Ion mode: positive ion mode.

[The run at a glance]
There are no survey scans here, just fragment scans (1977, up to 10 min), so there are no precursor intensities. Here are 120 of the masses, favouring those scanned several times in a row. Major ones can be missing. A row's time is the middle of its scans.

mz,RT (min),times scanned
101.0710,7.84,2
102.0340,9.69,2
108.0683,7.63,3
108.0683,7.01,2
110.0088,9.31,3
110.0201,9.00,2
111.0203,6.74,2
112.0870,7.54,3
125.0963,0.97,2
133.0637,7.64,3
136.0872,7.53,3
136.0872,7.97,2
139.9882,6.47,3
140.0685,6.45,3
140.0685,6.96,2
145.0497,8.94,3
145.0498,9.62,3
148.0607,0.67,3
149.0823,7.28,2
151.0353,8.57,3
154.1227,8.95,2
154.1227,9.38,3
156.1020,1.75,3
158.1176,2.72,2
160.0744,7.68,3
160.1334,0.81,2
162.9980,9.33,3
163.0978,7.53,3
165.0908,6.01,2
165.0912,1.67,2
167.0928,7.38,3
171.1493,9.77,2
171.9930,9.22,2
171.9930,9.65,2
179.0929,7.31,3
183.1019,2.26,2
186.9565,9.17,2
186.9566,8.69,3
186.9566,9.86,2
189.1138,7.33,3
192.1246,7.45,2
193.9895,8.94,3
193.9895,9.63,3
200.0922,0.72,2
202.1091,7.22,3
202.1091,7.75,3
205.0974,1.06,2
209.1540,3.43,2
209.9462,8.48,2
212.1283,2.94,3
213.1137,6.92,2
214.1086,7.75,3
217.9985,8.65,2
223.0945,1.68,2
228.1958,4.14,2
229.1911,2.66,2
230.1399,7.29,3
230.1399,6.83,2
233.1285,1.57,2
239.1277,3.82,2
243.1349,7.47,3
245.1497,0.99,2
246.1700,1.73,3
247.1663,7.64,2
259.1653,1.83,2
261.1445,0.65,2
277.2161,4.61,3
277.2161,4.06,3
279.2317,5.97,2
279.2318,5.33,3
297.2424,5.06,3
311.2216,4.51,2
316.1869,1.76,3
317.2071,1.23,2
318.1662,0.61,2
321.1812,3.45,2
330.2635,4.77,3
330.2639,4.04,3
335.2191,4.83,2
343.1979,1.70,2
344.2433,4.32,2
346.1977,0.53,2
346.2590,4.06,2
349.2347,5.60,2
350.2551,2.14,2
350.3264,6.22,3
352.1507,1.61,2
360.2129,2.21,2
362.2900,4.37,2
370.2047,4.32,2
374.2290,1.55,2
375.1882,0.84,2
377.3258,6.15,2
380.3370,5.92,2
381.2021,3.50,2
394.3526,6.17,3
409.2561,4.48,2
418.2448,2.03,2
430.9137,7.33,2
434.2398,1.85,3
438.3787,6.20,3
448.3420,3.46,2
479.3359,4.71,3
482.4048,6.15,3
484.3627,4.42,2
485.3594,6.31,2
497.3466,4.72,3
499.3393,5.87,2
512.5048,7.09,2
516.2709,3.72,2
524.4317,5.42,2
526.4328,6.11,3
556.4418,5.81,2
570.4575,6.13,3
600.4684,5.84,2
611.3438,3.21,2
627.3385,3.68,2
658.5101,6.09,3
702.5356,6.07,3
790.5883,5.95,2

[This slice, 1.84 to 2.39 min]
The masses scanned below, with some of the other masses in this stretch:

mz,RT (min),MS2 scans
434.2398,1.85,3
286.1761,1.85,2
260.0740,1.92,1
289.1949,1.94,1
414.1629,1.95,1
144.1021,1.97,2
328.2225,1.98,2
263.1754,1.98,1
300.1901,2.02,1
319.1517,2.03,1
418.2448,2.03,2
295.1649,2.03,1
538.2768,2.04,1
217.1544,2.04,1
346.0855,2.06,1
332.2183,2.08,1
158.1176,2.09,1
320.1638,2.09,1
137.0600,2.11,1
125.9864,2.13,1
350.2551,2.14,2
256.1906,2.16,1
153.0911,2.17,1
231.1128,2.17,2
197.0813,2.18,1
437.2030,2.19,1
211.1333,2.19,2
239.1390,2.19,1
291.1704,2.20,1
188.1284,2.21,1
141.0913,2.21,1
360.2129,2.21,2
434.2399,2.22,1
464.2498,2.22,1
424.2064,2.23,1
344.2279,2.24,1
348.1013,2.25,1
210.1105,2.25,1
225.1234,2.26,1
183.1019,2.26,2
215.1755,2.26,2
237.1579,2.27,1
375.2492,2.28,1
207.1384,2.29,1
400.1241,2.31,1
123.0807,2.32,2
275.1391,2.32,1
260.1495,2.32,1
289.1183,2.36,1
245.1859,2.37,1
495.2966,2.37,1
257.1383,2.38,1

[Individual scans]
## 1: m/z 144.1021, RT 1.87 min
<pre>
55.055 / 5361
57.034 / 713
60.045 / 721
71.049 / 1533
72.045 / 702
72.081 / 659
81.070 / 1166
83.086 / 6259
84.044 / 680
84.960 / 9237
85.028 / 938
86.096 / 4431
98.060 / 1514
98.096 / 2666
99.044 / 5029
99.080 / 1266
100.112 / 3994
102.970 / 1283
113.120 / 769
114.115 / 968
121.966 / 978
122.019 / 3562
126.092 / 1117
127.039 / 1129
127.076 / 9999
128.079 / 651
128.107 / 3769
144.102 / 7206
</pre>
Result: Best ion formula, uncertain: C7H14NO2+.
Fragment ions:
  m/z 55.055 C4H7+ (C3H7NO2 lost)
  m/z 57.034 C3H5O+ (C4H9NO lost)
  m/z 60.045 C2H6NO+ (C5H8O lost)
  m/z 71.049 C4H7O+ (C3H7NO lost)
  m/z 72.045 C3H6NO+ (C4H8O lost)
  m/z 72.081 C4H10N+ (C3H4O2 lost)
  m/z 81.070 C6H9+ (CH5NO2 lost)
  m/z 83.086 C6H11+ (CH3NO2 lost)
  m/z 84.044 C4H6NO+ (C3H8O lost)
  m/z 85.028 C4H5O2+ (C3H9N lost)
  m/z 86.096 C5H12N+ (C2H2O2 lost)
  m/z 98.060 C5H8NO+ (C2H6O lost)
  m/z 98.096 C6H12N+ (CH2O2 lost)
  m/z 99.044 C5H7O2+ (C2H7N lost)
  m/z 99.080 C6H11O+ (CH3NO lost)
  m/z 100.112 C6H14N+ (CO2 lost)
  m/z 126.092 C7H12NO+ (H2O lost)
  m/z 127.076 C7H11O2+ (NH3 lost)
  m/z 144.102 precursor

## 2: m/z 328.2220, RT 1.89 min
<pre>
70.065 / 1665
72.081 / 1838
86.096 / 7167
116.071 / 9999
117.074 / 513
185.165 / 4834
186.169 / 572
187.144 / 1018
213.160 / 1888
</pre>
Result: C16H30N3O4+; most likely C16H29N3O4 as [M+H]+. No structure assigned. Likely class: Carboxylic acids and derivatives.
Fragment ions:
  m/z 70.065 C4H8N+
  m/z 72.081 C4H10N+
  m/z 86.096 C5H12N+
  m/z 116.071 C5H10NO2+
  m/z 185.165 C10H21N2O+ (C6H9NO3 lost)
  m/z 187.144 C9H19N2O2+ (C7H11NO2 lost)
  m/z 213.160 C11H21N2O2+ (C5H9NO2 lost)
Candidates for C16H29N3O4 [M+H]+, with the chance of each:
  Ile-Val-Pro, CCC(C)C(N)C(=O)NC(C(=O)N1CCCC1C(=O)O)C(C)C: 10%
  Val-Ile-Pro, CCC(C)C(NC(=O)C(N)C(C)C)C(=O)N1CCCC1C(=O)O: 8%
  Leu-Val-Pro, CC(C)CC(N)C(=O)NC(C(=O)N1CCCC1C(=O)O)C(C)C: 6%
  Val-Leu-Pro, CC(C)CC(NC(=O)C(N)C(C)C)C(=O)N1CCCC1C(=O)O: 4%
  something else: 72%

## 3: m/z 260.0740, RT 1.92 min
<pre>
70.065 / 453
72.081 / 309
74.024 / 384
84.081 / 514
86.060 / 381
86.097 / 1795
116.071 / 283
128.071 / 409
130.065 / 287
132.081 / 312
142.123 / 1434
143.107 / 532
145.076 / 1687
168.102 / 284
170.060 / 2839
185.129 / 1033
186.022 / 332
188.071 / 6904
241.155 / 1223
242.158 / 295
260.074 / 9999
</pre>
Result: Best ion formula, uncertain: C14H14NO2S+.
Fragment ions:
  m/z 70.065 C4H8N+ (C10H6O2S lost)
  m/z 74.024 C2H4NO2+ (C12H10S lost)
  m/z 86.060 C4H8NO+ (C10H6OS lost)
  m/z 128.071 C6H10NO2+ (C8H4S lost)
  m/z 130.065 C9H8N+ (C5H6O2S lost)
  m/z 132.081 C9H10N+ (C5H4O2S lost)
  m/z 170.060 C11H8NO+ (C3H6OS lost)
  m/z 188.071 C11H10NO2+ (C3H4S lost)
  m/z 260.074 precursor

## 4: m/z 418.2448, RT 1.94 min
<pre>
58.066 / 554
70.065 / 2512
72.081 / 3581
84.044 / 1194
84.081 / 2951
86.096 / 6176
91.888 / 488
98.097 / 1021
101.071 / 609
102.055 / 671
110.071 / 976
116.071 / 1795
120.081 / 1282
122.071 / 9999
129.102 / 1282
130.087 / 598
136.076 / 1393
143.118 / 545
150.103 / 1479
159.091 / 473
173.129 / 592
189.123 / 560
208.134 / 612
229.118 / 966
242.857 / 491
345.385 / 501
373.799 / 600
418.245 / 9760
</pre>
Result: [M+H]+ of C21H31N5O4; a weak lead is O=C1C(O)C2(CCCC2)C(O)C(=O)N1CCCCN1CCN(c2ncccn2)CC1 or something close to it.
Fragment ions:
  m/z 58.066 C3H8N+
  m/z 70.065 C4H8N+
  m/z 72.081 C4H10N+
  m/z 84.044 C4H6NO+
  m/z 84.081 C5H10N+
  m/z 86.096 C5H12N+
  m/z 98.097 C6H12N+
  m/z 101.071 C4H9N2O+
  m/z 102.055 C4H8NO2+
  m/z 110.071 C5H8N3+
  m/z 116.071 C5H10NO2+
  m/z 120.081 C8H10N+
  m/z 122.071 C6H8N3+
  m/z 129.102 C6H13N2O+
  m/z 130.087 C6H12NO2+
  m/z 136.076 C8H10NO+
  m/z 143.118 C7H15N2O+
  m/z 150.103 C8H12N3+
  m/z 159.091 C10H11N2+
  m/z 173.129 C8H17N2O2+
  m/z 189.123 C8H17N2O3+
  m/z 208.134 C12H18NO2+
  m/z 229.118 C10H17N2O4+ (C11H15N3 lost)
  m/z 418.245 precursor
Candidates for C21H31N5O4 [M+H]+, with the chance of each:
  O=C1C(O)C2(CCCC2)C(O)C(=O)N1CCCCN1CCN(c2ncccn2)CC1: 8%
  O=C1CC2(CCC(O)C2)C(O)C(=O)N1CCCCN1CCN(c2ncccn2)CC1: 7%
  something else: 85%

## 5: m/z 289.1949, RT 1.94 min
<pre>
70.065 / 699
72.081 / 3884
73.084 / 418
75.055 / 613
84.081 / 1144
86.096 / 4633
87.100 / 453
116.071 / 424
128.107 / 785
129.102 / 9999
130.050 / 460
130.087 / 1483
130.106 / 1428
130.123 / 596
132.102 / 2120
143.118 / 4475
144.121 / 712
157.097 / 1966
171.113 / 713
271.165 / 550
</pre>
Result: C13H26N3O4+; most likely C13H25N3O4 as [M+H]+. No structure assigned. What was isolated is the M+1 isotope of that ion.

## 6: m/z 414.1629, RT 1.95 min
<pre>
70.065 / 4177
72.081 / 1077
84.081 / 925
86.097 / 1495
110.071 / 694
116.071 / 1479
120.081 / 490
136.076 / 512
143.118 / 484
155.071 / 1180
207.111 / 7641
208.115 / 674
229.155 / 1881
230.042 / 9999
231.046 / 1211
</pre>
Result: Small ions: 155.071 C8H11O3+, 136.076 C8H10NO+, 116.071 C5H10NO2+, 110.071 C5H8N3+, 86.097 C5H12N+, 84.081 C5H10N+, 72.081 C4H10N+, 70.065 C4H8N+.

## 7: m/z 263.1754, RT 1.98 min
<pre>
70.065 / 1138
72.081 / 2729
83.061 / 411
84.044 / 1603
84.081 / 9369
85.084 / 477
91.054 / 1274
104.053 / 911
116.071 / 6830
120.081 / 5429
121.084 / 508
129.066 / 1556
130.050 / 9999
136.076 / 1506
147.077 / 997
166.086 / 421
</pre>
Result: Ion formula C15H23N2O2+; adduct and structure open.
Fragment ions:
  m/z 70.065 C4H8N+ (C11H15NO2 lost)
  m/z 72.081 C4H10N+ (C11H13NO2 lost)
  m/z 83.061 C4H7N2+ (C11H16O2 lost)
  m/z 84.044 C4H6NO+ (C11H17NO lost)
  m/z 84.081 C5H10N+ (C10H13NO2 lost)
  m/z 91.054 C7H7+ (C8H16N2O2 lost)
  m/z 116.071 C5H10NO2+ (C10H13N lost)
  m/z 120.081 C8H10N+ (C7H13NO2 lost)
  m/z 129.066 C5H9N2O2+ (C10H14 lost)
  m/z 136.076 C8H10NO+ (C7H13NO lost)
  m/z 166.086 C9H12NO2+ (C6H11N lost)

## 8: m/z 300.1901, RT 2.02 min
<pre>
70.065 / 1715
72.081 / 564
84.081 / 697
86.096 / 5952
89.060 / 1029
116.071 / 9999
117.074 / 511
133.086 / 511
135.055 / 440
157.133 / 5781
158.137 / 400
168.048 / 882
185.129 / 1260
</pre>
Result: Small ions: 157.133 C8H17N2O+, 133.086 C6H13O3+, 116.071 C5H10NO2+, 89.060 C4H9O2+, 86.096 C5H12N+, 84.081 C5H10N+, 72.081 C4H10N+, 70.065 C4H8N+.

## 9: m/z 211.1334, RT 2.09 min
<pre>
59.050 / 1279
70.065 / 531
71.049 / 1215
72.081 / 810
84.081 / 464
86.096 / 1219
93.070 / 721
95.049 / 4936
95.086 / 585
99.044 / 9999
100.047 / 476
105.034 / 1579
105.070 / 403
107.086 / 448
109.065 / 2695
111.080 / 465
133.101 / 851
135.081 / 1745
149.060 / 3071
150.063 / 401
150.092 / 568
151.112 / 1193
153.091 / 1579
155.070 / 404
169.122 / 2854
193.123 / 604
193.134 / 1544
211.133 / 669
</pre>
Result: Precursor loses C2H2O to 169.122, C2H4O2 to 151.112. Small ions: 169.122 C10H17O2+, 151.112 C10H15O+, 150.092 C9H12NO+, 135.081 C9H11O+, 133.101 C10H13+, 109.065 C7H9O+, 99.044 C5H7O2+, 95.086 C7H11+, 95.049 C6H7O+, 93.070 C7H9+, 86.096 C5H12N+, 72.081 C4H10N+, 71.049 C4H7O+, 59.050 C3H7O+.

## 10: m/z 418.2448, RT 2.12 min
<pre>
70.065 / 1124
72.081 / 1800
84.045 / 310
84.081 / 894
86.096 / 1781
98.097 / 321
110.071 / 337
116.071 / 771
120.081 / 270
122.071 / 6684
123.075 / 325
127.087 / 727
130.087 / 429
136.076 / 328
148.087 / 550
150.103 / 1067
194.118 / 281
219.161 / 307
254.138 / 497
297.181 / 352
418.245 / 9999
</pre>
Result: [M+H]+ of C21H31N5O4; a weak lead is O=C1C(O)C2(CCCC2)C(O)C(=O)N1CCCCN1CCN(c2ncccn2)CC1 or something close to it.
Fragment ions:
  m/z 70.065 C4H8N+
  m/z 72.081 C4H10N+
  m/z 84.045 C4H6NO+
  m/z 84.081 C5H10N+
  m/z 86.096 C5H12N+
  m/z 98.097 C6H12N+
  m/z 110.071 C5H8N3+
  m/z 116.071 C5H10NO2+
  m/z 120.081 C8H10N+
  m/z 122.071 C6H8N3+
  m/z 127.087 C6H11N2O+
  m/z 130.087 C6H12NO2+
  m/z 136.076 C8H10NO+
  m/z 148.087 C8H10N3+
  m/z 150.103 C8H12N3+
  m/z 194.118 C11H16NO2+
  m/z 219.161 C12H19N4+ (C9H13NO4 lost)
  m/z 254.138 C13H20NO4+ (C8H12N4 lost)
  m/z 297.181 C15H25N2O4+ (C6H7N3 lost)
  m/z 418.245 precursor
Candidates for C21H31N5O4 [M+H]+, with the chance of each:
  O=C1C(O)C2(CCCC2)C(O)C(=O)N1CCCCN1CCN(c2ncccn2)CC1: 7%
  O=C1CC2(CCC(O)C2)C(O)C(=O)N1CCCCN1CCN(c2ncccn2)CC1: 7%
  something else: 86%

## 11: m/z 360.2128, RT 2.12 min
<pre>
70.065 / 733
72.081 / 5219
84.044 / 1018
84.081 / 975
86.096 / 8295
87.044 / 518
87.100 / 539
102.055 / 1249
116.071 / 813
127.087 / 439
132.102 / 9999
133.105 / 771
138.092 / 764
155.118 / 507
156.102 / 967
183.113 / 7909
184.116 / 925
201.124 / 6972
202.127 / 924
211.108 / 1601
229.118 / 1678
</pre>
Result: C16H30N3O6+; most likely C16H29N3O6 as [M+H]+. No structure assigned.
Fragment ions:
  m/z 70.065 C4H8N+
  m/z 72.081 C4H10N+
  m/z 84.044 C4H6NO+
  m/z 84.081 C5H10N+
  m/z 86.096 C5H12N+
  m/z 87.044 C4H7O2+
  m/z 102.055 C4H8NO2+
  m/z 116.071 C5H10NO2+
  m/z 127.087 C6H11N2O+
  m/z 132.102 C6H14NO2+
  m/z 138.092 C8H12NO+
  m/z 155.118 C8H15N2O+
  m/z 156.102 C8H14NO2+
  m/z 183.113 C9H15N2O2+ (C7H15NO4 lost)
  m/z 201.124 C9H17N2O3+ (C7H13NO3 lost)
  m/z 211.108 C10H15N2O3+ (C6H15NO3 lost)
  m/z 229.118 C10H17N2O4+ (C6H13NO2 lost)
Candidates for C16H29N3O6 [M+H]+, with the chance of each:
  Glu-Val-Leu, CC(C)CC(NC(=O)C(NC(=O)C(N)CCC(=O)O)C(C)C)C(=O)O: 9%
  Glu-Val-Ile, CCC(C)C(NC(=O)C(NC(=O)C(N)CCC(=O)O)C(C)C)C(=O)O: 3%
  something else: 88%

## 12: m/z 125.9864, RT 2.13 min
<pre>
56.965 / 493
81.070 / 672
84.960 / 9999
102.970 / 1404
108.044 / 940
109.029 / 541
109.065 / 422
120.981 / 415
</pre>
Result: Reads as calcium adduct ion (CaC3H4NO2+).

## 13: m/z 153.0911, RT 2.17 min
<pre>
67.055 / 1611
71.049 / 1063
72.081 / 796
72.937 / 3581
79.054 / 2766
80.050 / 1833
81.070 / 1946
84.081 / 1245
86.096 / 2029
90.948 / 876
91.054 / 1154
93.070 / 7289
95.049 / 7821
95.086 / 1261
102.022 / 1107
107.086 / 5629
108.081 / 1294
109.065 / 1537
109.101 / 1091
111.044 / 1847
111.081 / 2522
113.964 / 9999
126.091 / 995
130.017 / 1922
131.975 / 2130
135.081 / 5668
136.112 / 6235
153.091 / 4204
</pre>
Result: Precursor loses H2O to 135.081, C2H2O to 111.081, CH2O2 to 107.086, C2H4O2 to 93.070. Small ions: 135.081 C9H11O+, 111.081 C7H11O+, 111.044 C6H7O2+, 109.101 C8H13+, 109.065 C7H9O+, 108.081 C7H10N+, 107.086 C8H11+, 95.086 C7H11+, 95.049 C6H7O+, 93.070 C7H9+, 91.054 C7H7+, 84.081 C5H10N+, 81.070 C6H9+, 80.050 C5H6N+, 79.054 C6H7+, 72.081 C4H10N+, 71.049 C4H7O+, 67.055 C5H7+.

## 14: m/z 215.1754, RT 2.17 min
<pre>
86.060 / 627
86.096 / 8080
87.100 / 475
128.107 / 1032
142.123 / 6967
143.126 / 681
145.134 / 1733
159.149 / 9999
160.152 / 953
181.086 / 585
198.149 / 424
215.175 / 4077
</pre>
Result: [M+H]+ of C11H22N2O2, probably N-[5-(propanoylamino)pentyl]propanamide, CCC(=O)NCCCCCNC(=O)CC. Likely class: Carboxylic acids and derivatives.
Fragment ions:
  m/z 86.060 C4H8NO+ (C7H15NO lost)
  m/z 86.096 C5H12N+ (C6H11NO2 lost)
  m/z 128.107 C7H14NO+ (C4H9NO lost)
  m/z 142.123 C8H16NO+ (C3H7NO lost)
  m/z 145.134 C7H17N2O+ (C4H6O lost)
  m/z 159.149 C8H19N2O+ (C3H4O lost)
  m/z 198.149 C11H20NO2+ (NH3 lost)
  m/z 215.175 precursor
Candidates for C11H22N2O2 [M+H]+, with the chance of each:
  N-[5-(propanoylamino)pentyl]propanamide, CCC(=O)NCCCCCNC(=O)CC: 74%
  something else: 26%

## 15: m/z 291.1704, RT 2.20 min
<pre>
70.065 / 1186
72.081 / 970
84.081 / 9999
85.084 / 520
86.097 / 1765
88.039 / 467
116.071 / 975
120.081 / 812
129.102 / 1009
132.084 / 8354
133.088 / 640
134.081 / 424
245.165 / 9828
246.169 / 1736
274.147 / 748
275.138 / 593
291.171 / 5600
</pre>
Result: C16H23N2O3+; most likely C16H22N2O3 as [M+H]+. No structure assigned.
Fragment ions:
  m/z 70.065 C4H8N+
  m/z 72.081 C4H10N+
  m/z 84.081 C5H10N+
  m/z 86.097 C5H12N+
  m/z 88.039 C3H6NO2+
  m/z 116.071 C5H10NO2+ (C11H13NO lost)
  m/z 120.081 C8H10N+ (C8H13NO3 lost)
  m/z 129.102 C6H13N2O+ (C10H10O2 lost)
  m/z 134.081 C5H12NO3+ (C11H11N lost)
  m/z 245.165 C15H21N2O+ (CH2O2 lost)
  m/z 275.138 C15H19N2O3+ (CH4 lost)
  m/z 291.171 precursor
Candidates for C16H22N2O3 [M+H]+, with the chance of each:
  O=C(O)C(CCc1ccccc1)NC1CCCCNC1=O (in silico): 15%
  something else: 85%

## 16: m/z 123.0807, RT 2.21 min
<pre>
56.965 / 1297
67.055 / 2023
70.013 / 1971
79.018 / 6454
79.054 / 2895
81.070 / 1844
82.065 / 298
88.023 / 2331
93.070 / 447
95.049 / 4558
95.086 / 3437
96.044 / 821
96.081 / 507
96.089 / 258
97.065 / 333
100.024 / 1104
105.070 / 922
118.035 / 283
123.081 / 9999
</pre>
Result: C8H11O+; most likely C8H10O as [M+H]+. No structure assigned.
Fragment ions:
  m/z 67.055 C5H7+ (C3H4O lost)
  m/z 79.018 C5H3O+ (C3H8 lost)
  m/z 79.054 C6H7+ (C2H4O lost)
  m/z 81.070 C6H9+ (C2H2O lost)
  m/z 93.070 C7H9+ (CH2O lost)
  m/z 95.049 C6H7O+ (C2H4 lost)
  m/z 95.086 C7H11+ (CO lost)
  m/z 97.065 C6H9O+ (C2H2 lost)
  m/z 105.070 C8H9+ (H2O lost)
  m/z 123.081 precursor

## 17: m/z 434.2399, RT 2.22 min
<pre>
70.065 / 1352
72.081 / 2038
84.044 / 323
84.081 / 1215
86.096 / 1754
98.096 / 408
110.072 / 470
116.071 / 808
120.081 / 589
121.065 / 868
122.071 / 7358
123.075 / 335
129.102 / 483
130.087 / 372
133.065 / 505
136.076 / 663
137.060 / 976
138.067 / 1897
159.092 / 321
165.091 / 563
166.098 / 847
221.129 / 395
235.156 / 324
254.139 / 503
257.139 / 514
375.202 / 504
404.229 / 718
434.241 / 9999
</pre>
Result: C21H32N5O5+; most likely C21H31N5O5 as [M+H]+. No structure assigned.
Fragment ions:
  m/z 70.065 C4H8N+
  m/z 72.081 C4H10N+
  m/z 84.044 C4H6NO+
  m/z 84.081 C5H10N+
  m/z 86.096 C5H12N+
  m/z 98.096 C6H12N+
  m/z 110.072 C5H8N3+
  m/z 116.071 C5H10NO2+
  m/z 120.081 C8H10N+
  m/z 121.065 C8H9O+
  m/z 122.071 C6H8N3+
  m/z 129.102 C6H13N2O+
  m/z 130.087 C6H12NO2+
  m/z 133.065 C9H9O+
  m/z 136.076 C8H10NO+
  m/z 137.060 C8H9O2+
  m/z 138.067 C6H8N3O+
  m/z 159.092 C10H11N2+
  m/z 165.091 C10H13O2+
  m/z 166.098 C8H12N3O+
  m/z 221.129 C12H17N2O2+
  m/z 235.156 C12H19N4O+ (C9H13NO4 lost)
  m/z 254.139 C13H20NO4+ (C8H12N4O lost)
  m/z 257.139 C13H21O5+ (C8H11N5 lost)
  m/z 375.202 C19H27N4O4+ (C2H5NO lost)
  m/z 404.229 C20H30N5O4+ (CH2O lost)
  m/z 434.241 precursor

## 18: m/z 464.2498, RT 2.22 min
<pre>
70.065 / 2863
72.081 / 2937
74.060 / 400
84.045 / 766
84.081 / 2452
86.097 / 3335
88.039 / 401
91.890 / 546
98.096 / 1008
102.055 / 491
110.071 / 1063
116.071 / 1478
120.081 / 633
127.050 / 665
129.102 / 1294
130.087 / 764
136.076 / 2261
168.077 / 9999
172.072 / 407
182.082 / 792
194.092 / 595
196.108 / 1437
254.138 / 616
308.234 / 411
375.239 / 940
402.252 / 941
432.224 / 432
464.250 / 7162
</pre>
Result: Best ion formula, uncertain: C21H38NO10+. A better scan would help confirm this.
Fragment ions:
  m/z 182.082 C9H12NO3+
  m/z 254.138 C13H20NO4+
  m/z 375.239 C19H35O7+ (C2H3NO3 lost)
  m/z 432.224 C20H34NO9+ (CH4O lost)
  m/z 464.250 precursor

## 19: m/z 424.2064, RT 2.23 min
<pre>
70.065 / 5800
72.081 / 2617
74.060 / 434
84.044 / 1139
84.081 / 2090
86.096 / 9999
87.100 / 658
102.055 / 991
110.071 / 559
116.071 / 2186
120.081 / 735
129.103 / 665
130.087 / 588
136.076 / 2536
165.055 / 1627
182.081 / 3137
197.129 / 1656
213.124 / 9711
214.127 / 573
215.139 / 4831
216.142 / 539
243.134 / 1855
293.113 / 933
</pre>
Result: [M+H]+ of C20H29N3O7; a weak lead is Glu-Leu-Tyr, CC(C)CC(NC(=O)C(N)CCC(=O)O)C(=O)NC(Cc1ccc(O)cc1)C(=O)O or something close to it. Likely class: Polypeptides.
Fragment ions:
  m/z 70.065 C4H8N+
  m/z 72.081 C4H10N+
  m/z 74.060 C3H8NO+
  m/z 84.044 C4H6NO+
  m/z 84.081 C5H10N+
  m/z 86.096 C5H12N+
  m/z 102.055 C4H8NO2+
  m/z 110.071 C5H8N3+
  m/z 116.071 C5H10NO2+
  m/z 120.081 C8H10N+
  m/z 129.103 C6H13N2O+
  m/z 130.087 C6H12NO2+
  m/z 136.076 C8H10NO+
  m/z 165.055 C9H9O3+
  m/z 182.081 C9H12NO3+
  m/z 197.129 C10H17N2O2+
  m/z 213.124 C10H17N2O3+
  m/z 215.139 C10H19N2O3+
  m/z 243.134 C11H19N2O4+ (C9H11NO3 lost)
  m/z 293.113 C14H17N2O5+ (C6H13NO2 lost)
Candidates for C20H29N3O7 [M+H]+, with the chance of each:
  Glu-Leu-Tyr, CC(C)CC(NC(=O)C(N)CCC(=O)O)C(=O)NC(Cc1ccc(O)cc1)C(=O)O: 7%
  Leu-Glu-Tyr, CC(C)CC(N)C(=O)NC(CCC(=O)O)C(=O)NC(Cc1ccc(O)cc1)C(=O)O: 5%
  Glu-Ile-Tyr, CCC(C)C(NC(=O)C(N)CCC(=O)O)C(=O)NC(Cc1ccc(O)cc1)C(=O)O: 4%
  Ile-Glu-Tyr, CCC(C)C(N)C(=O)NC(CCC(=O)O)C(=O)NC(Cc1ccc(O)cc1)C(=O)O: 3%
  something else: 81%

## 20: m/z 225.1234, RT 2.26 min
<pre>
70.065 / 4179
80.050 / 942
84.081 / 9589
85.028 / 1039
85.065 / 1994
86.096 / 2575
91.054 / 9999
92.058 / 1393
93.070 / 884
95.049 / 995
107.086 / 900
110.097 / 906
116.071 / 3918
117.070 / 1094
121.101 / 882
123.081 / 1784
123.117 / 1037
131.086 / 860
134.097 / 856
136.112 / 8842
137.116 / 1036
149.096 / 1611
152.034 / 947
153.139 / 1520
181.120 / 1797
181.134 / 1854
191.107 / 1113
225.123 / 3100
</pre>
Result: C11H17N2O3+; most likely C11H16N2O3 as [M+H]+. No structure assigned.
Fragment ions:
  m/z 70.065 C4H8N+ (C7H9NO3 lost)
  m/z 80.050 C5H6N+ (C6H11NO3 lost)
  m/z 84.081 C5H10N+ (C6H7NO3 lost)
  m/z 85.028 C4H5O2+ (C7H12N2O lost)
  m/z 85.065 C5H9O+ (C6H8N2O2 lost)
  m/z 86.096 C5H12N+ (C6H5NO3 lost)
  m/z 91.054 C7H7+ (C4H10N2O3 lost)
  m/z 93.070 C7H9+ (C4H8N2O3 lost)
  m/z 95.049 C6H7O+ (C5H10N2O2 lost)
  m/z 107.086 C8H11+ (C3H6N2O3 lost)
  m/z 110.097 C7H12N+ (C4H5NO3 lost)
  m/z 116.071 C5H10NO2+ (C6H7NO lost)
  m/z 117.070 C9H9+ (C2H8N2O3 lost)
  m/z 121.101 C9H13+ (C2H4N2O3 lost)
  m/z 123.081 C8H11O+ (C3H6N2O2 lost)
  m/z 123.117 C9H15+ (C2H2N2O3 lost)
  m/z 131.086 C10H11+ (CH6N2O3 lost)
  m/z 134.097 C9H12N+ (C2H5NO3 lost)
  m/z 136.112 C9H14N+ (C2H3NO3 lost)
  m/z 149.096 C10H13O+ (CH4N2O2 lost)
  m/z 152.034 C7H6NO3+ (C4H11N lost)
  m/z 153.139 C9H17N2+ (C2O3 lost)
  m/z 181.134 C10H17N2O+ (CO2 lost)
  m/z 225.123 precursor

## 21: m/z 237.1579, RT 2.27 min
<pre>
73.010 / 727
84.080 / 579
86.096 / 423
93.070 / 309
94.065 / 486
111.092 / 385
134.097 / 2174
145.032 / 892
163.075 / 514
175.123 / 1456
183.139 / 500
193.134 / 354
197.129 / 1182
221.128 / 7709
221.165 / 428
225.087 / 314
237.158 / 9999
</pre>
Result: Elutes with scan 14, and the two masses fit one molecule, C11H22N2O2, as [M+H]+ there and [M+Na]+ here. The ion is then C11H22N2NaO2+.

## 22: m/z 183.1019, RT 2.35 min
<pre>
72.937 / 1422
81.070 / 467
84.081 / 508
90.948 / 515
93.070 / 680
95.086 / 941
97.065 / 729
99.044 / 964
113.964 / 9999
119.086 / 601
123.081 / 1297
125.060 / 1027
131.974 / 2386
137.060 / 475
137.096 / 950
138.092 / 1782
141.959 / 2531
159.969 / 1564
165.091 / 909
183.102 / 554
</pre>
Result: C10H15O3+; most likely C10H14O3 as [M+H]+. No structure assigned. Some main peaks are unassigned, so the spectrum may be mixed.

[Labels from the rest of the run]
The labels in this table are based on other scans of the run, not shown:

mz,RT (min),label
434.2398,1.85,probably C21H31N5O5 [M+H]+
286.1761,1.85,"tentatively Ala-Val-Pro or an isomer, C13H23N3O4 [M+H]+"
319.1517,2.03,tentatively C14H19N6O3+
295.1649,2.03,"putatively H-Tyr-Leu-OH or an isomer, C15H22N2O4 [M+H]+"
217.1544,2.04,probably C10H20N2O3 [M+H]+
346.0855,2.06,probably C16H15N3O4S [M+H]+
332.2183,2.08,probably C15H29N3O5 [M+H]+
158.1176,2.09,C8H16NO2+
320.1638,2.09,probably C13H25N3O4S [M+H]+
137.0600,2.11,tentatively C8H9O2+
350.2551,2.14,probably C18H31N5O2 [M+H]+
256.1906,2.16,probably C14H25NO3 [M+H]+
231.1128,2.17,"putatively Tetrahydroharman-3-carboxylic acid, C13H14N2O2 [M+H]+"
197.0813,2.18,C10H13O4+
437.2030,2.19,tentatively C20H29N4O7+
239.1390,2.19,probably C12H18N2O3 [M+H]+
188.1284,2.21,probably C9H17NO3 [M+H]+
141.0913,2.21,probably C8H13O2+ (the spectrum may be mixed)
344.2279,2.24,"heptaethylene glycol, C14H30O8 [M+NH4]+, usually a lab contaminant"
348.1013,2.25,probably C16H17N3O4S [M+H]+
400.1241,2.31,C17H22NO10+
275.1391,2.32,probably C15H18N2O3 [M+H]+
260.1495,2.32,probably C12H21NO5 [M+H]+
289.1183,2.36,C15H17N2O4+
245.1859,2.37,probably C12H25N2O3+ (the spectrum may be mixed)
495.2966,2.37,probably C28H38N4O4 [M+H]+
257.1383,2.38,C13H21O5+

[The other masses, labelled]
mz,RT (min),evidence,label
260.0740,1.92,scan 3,tentatively C14H14NO2S+
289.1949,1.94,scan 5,perhaps an isotope peak of C13H26N3O4+
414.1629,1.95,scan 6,not assigned
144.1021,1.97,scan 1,tentatively C7H14NO2+
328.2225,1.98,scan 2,probably C16H29N3O4 [M+H]+
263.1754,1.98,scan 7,C15H23N2O2+
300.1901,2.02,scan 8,not assigned
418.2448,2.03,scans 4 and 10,"tentatively O=C1C(O)C2(CCCC2)C(O)C(=O)N1CCCCN1CCN(c2ncccn2)CC1 or an isomer, C21H31N5O4 [M+H]+"
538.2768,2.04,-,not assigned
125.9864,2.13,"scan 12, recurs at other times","probably a calcium adduct ion (perhaps background, or a peak's tail)"
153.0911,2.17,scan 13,not assigned
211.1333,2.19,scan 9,not assigned
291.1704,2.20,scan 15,probably C16H22N2O3 [M+H]+
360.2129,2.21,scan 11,probably C16H29N3O6 [M+H]+
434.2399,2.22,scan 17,probably C21H31N5O5 [M+H]+
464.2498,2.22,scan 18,tentatively C21H38NO10+
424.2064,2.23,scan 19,"tentatively Glu-Leu-Tyr or an isomer, C20H29N3O7 [M+H]+"
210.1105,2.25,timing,probably [M+Na]+ of the molecule that gives 188.1284 (C9H17NO3)
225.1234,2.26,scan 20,probably C11H16N2O3 [M+H]+
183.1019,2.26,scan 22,probably C10H14O3 [M+H]+ (the spectrum may be mixed)
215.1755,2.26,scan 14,"likely N-[5-(propanoylamino)pentyl]propanamide, C11H22N2O2 [M+H]+, usually a lab contaminant"
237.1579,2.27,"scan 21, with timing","probably [M+Na]+ of the molecule that gives 215.1755 (likely N-[5-(propanoylamino)pentyl]propanamide), usually a lab contaminant"
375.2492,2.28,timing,probably [2M+H]+ of the molecule that gives 188.1284 (C9H17NO3)
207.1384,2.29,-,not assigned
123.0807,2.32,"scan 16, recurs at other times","probably C8H10O [M+H]+ (perhaps background, or a peak's tail)"

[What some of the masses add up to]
- At 2.21 min, 3 masses probably come from one molecule, C9H17NO3: 188.1284 [M+H]+, 210.1105 [M+Na]+ and 375.2492 [2M+H]+.
- At 2.26 min, 2 masses probably come from one molecule, likely N-[5-(propanoylamino)pentyl]propanamide (C11H22N2O2), usually a lab contaminant: 215.1755 [M+H]+ and 237.1579 [M+Na]+.